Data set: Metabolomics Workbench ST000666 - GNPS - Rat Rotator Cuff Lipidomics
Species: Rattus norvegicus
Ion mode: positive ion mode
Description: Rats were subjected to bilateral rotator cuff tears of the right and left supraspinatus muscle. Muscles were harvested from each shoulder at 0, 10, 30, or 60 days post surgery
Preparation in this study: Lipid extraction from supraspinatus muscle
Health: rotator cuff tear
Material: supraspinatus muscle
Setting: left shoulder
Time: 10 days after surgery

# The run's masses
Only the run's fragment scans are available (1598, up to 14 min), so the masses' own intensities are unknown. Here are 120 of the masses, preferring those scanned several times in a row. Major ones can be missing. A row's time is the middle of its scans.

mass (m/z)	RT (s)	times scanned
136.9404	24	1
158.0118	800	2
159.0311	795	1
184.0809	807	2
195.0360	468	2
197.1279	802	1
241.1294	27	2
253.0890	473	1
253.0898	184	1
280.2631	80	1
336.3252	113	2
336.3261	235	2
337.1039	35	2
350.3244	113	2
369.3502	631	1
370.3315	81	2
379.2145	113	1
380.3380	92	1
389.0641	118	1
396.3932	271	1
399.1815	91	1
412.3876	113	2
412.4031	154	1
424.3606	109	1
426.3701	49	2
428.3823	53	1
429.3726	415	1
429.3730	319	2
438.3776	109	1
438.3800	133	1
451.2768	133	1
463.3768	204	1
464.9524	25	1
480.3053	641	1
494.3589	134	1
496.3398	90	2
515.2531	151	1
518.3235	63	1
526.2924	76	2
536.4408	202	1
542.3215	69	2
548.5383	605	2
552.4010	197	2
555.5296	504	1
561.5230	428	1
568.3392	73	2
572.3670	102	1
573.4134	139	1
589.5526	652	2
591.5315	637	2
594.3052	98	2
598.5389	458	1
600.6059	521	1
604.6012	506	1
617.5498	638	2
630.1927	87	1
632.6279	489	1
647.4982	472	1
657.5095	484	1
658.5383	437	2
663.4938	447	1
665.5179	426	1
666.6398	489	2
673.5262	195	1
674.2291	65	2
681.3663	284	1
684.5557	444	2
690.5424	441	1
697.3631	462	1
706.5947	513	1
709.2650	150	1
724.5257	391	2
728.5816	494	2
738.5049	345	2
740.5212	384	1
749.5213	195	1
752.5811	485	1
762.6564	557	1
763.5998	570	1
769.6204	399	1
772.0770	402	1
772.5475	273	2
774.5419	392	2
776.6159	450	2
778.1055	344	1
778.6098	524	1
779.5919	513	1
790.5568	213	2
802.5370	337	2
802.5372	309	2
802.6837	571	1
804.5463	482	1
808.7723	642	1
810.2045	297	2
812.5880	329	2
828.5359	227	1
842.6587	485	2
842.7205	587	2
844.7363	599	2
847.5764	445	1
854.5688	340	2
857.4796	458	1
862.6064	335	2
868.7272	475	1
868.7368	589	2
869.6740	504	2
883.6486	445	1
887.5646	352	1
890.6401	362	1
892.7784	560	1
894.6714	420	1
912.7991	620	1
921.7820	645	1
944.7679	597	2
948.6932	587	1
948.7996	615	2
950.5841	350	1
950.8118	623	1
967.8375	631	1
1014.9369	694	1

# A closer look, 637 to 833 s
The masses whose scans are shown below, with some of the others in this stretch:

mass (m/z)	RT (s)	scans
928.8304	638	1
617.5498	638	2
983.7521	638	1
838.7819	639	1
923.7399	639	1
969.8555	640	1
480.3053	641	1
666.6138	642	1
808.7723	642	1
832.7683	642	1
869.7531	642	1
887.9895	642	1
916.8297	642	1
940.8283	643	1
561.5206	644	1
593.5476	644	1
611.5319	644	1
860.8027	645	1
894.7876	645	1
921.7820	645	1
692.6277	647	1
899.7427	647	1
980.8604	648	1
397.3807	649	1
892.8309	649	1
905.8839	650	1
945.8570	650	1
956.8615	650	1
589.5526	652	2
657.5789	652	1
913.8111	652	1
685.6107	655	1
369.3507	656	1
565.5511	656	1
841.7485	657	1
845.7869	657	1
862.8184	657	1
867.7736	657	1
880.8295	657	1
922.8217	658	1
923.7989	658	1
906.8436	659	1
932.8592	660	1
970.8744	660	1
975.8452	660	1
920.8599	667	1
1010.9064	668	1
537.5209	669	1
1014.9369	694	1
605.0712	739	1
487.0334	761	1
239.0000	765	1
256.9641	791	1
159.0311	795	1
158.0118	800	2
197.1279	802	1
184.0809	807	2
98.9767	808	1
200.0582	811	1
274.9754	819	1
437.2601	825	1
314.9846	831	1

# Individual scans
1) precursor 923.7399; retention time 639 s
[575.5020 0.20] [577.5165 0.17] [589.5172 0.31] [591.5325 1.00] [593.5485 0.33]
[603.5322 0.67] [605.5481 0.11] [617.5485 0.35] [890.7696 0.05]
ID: Best ion formula, uncertain: C57H104KO6+.
Fragment ions:
- 575.5020 C37H67O4+
- 577.5165 C37H69O4+
- 589.5172 C38H69O4+
- 591.5325 C38H71O4+
- 593.5485 C38H73O4+
- 603.5322 C39H71O4+
- 605.5481 C39H73O4+
- 617.5485 C40H73O4+

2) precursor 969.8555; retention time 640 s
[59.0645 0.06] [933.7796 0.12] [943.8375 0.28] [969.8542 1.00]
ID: Best ion formula, uncertain: C61H113N2O6+. Another ion of the same compound would help confirm this.

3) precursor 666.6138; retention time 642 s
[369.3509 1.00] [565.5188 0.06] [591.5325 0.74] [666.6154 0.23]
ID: CE 18:2, C45H76O2, [M+NH4]+; cholesteryl ester by its class-specific fragments.
Fragment ions:
- 369.3509 C27H45+
- 666.6154 precursor

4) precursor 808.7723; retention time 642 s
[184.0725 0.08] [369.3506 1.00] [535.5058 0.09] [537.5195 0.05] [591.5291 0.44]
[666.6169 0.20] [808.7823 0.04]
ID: Best ion formula, uncertain: C51H102NO5+.
Fragment ions:
- 369.3506 C27H45+
- 808.7823 precursor

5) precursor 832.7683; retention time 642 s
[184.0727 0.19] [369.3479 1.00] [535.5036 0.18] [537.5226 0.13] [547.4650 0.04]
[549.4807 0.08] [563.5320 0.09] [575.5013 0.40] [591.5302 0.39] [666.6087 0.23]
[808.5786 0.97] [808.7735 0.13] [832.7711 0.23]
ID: Best ion formula, uncertain: C53H102NO5+. A better scan would help confirm this.

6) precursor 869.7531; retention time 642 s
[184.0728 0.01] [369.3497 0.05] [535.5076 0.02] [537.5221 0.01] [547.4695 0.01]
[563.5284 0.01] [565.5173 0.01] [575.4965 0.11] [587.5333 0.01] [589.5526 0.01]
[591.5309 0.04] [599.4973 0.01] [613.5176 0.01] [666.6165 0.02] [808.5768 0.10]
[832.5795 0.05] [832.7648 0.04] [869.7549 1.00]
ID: Best ion formula, uncertain: C56H101O6+. A better scan would help confirm this.

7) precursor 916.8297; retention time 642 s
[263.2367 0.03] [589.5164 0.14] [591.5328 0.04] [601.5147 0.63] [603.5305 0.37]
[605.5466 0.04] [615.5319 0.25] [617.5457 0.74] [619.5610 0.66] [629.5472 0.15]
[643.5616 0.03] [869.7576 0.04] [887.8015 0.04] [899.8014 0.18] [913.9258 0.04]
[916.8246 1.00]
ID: [M+NH4]+ of TG 55:3, C58H106O6 (rule-based lipid annotation). Sum composition; the individual chains are not resolved.
Fragment ions:
- 263.2367 C18H31O+
- 589.5164 C38H69O4+
- 591.5328 C38H71O4+
- 615.5319 C40H71O4+
- 629.5472 C41H73O4+
- 916.8246 precursor

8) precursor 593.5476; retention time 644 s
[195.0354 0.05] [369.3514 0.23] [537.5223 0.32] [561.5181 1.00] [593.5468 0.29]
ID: Likely inorganic or metal-containing ion. A better scan would help confirm this. (p = 0.78)

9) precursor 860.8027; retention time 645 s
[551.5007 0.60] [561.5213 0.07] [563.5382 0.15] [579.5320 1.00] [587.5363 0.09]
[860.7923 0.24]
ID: Best ion formula, uncertain: C55H106NO5+.
Fragment ions:
- 551.5007 C35H67O4+
- 563.5382 C37H71O3+
- 579.5320 C37H71O4+

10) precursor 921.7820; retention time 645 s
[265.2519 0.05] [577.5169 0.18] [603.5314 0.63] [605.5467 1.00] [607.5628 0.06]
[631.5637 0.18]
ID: Elutes with scan 7, and together they fit one molecule, C58H106O6, as [M+NH4]+ there and [M+Na]+ here. So this ion is probably C58H106NaO6+.
Fragment ions:
- 265.2519 C18H33O+
- 603.5314 C37H72NaO4+
- 605.5467 C37H74NaO4+
- 607.5628 C37H76NaO4+

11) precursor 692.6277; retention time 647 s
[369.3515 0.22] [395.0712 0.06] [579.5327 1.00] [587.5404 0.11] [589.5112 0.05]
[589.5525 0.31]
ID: Likely inorganic or metal-containing ion. (p = 0.80)

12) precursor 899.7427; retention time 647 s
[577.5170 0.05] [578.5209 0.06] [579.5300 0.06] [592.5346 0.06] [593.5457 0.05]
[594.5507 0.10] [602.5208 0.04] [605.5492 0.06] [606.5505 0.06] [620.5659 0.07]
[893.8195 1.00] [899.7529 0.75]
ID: Ion formula C55H104KO6+; adduct and structure open. Another ion of the same compound would help confirm this. Some main peaks are unassigned, so the spectrum may be mixed.

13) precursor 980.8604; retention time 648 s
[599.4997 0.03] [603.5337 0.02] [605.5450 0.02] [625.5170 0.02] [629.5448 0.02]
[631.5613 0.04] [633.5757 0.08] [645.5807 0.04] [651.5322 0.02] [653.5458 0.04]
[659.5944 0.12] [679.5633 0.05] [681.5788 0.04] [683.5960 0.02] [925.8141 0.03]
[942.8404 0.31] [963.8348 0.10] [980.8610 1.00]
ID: Lipid: TG 60:6 (C63H110O6, [M+NH4]+). Sum composition; the individual chains are not resolved.
Fragment ions:
- 603.5337 C39H71O4+
- 625.5170 C41H69O4+
- 645.5807 C42H77O4+
- 651.5322 C43H71O4+
- 659.5944 C43H79O4+
- 679.5633 C45H75O4+
- 681.5788 C45H77O4+
- 683.5960 C45H79O4+
- 963.8348 C63H111O6+ (NH3 lost)
- 980.8610 precursor

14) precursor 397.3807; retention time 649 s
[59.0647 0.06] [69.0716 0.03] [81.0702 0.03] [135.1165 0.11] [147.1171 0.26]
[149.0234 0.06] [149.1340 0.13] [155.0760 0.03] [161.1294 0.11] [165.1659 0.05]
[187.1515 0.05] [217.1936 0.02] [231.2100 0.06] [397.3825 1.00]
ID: Best ion formula, uncertain: C29H49+. A better scan would help confirm this.

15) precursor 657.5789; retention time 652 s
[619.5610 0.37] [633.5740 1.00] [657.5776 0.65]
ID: Likely inorganic or metal-containing ion. (p = 0.65)

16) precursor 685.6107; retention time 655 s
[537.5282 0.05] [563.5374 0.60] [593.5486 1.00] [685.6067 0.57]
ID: Likely inorganic or metal-containing ion. (p = 0.65)

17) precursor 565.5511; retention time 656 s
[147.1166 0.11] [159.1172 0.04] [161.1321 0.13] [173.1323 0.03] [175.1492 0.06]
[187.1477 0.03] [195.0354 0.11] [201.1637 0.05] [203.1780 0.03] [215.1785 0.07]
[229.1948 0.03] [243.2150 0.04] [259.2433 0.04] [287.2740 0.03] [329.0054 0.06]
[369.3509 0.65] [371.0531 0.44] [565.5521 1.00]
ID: Fragments with one fitting formula: 161.1321 C12H17+, 159.1172 C12H15+, 147.1166 C11H15+. No formula scored well. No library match.

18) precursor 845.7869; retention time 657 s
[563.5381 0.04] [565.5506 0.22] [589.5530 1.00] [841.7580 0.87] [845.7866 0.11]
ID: Best ion formula, uncertain: C55H105O5+.

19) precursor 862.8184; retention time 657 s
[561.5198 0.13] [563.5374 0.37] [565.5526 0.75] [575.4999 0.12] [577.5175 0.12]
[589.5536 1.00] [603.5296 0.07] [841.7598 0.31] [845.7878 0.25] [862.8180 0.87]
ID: Ion formula C55H108NO5+; adduct and structure open. A better scan would help confirm this.

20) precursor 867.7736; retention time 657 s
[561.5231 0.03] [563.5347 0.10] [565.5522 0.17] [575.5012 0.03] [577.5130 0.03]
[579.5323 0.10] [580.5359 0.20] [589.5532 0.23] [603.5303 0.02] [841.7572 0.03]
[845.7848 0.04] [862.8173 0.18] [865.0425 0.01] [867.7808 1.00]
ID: Ion formula C55H104NaO5+; adduct and structure open. Another ion of the same compound would help confirm this.

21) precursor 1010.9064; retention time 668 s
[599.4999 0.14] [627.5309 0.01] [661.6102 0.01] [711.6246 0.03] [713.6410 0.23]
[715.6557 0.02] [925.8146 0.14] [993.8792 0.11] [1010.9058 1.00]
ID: Ion formula C65H120NO6+; adduct and structure open. (p = 0.99). Likely class: Glycerolipids.
Fragment ions:
- 661.6102 C43H81O4+
- 713.6410 C47H85O4+
- 925.8146 C59H107NO6+•
- 1010.9058 precursor

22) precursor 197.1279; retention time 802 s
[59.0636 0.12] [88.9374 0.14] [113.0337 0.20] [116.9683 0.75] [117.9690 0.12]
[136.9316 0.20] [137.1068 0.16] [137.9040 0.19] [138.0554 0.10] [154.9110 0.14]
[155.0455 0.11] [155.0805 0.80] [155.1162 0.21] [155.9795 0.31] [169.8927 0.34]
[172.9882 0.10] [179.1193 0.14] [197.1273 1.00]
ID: Best ion formula, uncertain: C10H17N2O2+.

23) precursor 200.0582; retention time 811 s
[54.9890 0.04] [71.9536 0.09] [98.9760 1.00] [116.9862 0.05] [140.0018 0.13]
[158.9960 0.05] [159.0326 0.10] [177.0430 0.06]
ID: Likely calcium adduct ion: CaC7H14NO3+. (p = 0.58)

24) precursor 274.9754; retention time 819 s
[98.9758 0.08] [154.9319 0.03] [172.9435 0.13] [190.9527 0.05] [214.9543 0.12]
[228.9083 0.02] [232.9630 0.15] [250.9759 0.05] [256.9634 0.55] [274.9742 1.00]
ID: Likely inorganic or metal-containing ion. (p = 0.80)

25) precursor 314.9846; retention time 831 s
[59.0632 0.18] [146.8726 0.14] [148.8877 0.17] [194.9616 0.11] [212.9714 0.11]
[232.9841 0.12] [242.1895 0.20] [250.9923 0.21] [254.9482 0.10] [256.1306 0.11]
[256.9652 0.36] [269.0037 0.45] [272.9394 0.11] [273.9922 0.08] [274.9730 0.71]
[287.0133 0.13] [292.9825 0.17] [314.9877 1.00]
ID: Likely inorganic or metal-containing ion. A better scan would help confirm this. (p = 0.70)

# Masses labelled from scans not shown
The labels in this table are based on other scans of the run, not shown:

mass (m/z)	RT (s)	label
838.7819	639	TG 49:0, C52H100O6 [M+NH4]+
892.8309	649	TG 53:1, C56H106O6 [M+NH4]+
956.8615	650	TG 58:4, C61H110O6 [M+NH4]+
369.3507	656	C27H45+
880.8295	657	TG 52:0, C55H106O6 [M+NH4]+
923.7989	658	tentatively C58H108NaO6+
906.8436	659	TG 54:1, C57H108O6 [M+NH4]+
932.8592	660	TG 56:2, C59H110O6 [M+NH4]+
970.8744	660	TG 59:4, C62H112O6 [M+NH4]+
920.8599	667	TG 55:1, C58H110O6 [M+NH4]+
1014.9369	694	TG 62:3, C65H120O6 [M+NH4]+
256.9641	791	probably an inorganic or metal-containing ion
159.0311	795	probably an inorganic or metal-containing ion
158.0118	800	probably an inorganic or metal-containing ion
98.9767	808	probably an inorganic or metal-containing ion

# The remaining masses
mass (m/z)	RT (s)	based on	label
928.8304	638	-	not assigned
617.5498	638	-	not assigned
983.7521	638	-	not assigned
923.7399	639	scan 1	tentatively C57H104KO6+
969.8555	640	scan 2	tentatively C61H113N2O6+
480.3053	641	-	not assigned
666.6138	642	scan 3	CE 18:2, C45H76O2 [M+NH4]+
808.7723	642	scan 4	tentatively C51H102NO5+
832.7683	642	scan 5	tentatively C53H102NO5+
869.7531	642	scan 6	tentatively C56H101O6+
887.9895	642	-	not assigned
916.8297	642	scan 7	TG 55:3, C58H106O6 [M+NH4]+
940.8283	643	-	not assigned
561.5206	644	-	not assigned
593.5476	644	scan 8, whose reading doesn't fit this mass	not assigned
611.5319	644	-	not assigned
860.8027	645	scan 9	tentatively C55H106NO5+
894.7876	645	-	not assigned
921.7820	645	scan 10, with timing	probably [M+Na]+ of the molecule that gives 916.8297 (TG 55:3)
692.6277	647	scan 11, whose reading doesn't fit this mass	not assigned
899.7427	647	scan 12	probably C55H104KO6+ (the spectrum may be mixed)
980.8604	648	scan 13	TG 60:6, C63H110O6 [M+NH4]+
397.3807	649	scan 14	tentatively C29H49+
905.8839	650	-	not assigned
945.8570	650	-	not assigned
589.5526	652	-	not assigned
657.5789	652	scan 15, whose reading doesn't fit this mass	not assigned
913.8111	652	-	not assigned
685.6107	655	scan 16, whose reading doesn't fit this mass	not assigned
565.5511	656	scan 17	not assigned
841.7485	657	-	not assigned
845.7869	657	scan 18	tentatively C55H105O5+
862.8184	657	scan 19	probably C55H108NO5+
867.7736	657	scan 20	probably C55H104NaO5+
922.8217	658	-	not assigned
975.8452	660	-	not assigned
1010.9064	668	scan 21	C65H120NO6+
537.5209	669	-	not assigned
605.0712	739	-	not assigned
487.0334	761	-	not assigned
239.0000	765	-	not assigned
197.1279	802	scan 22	tentatively C10H17N2O2+
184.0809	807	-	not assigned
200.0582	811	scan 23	probably a calcium adduct ion
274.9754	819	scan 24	probably an inorganic or metal-containing ion
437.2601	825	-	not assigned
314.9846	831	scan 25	probably an inorganic or metal-containing ion

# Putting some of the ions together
- At 642 s, 2 masses probably come from one molecule, TG 55:3 (C58H106O6): 916.8297 [M+NH4]+ and 921.7820 [M+Na]+.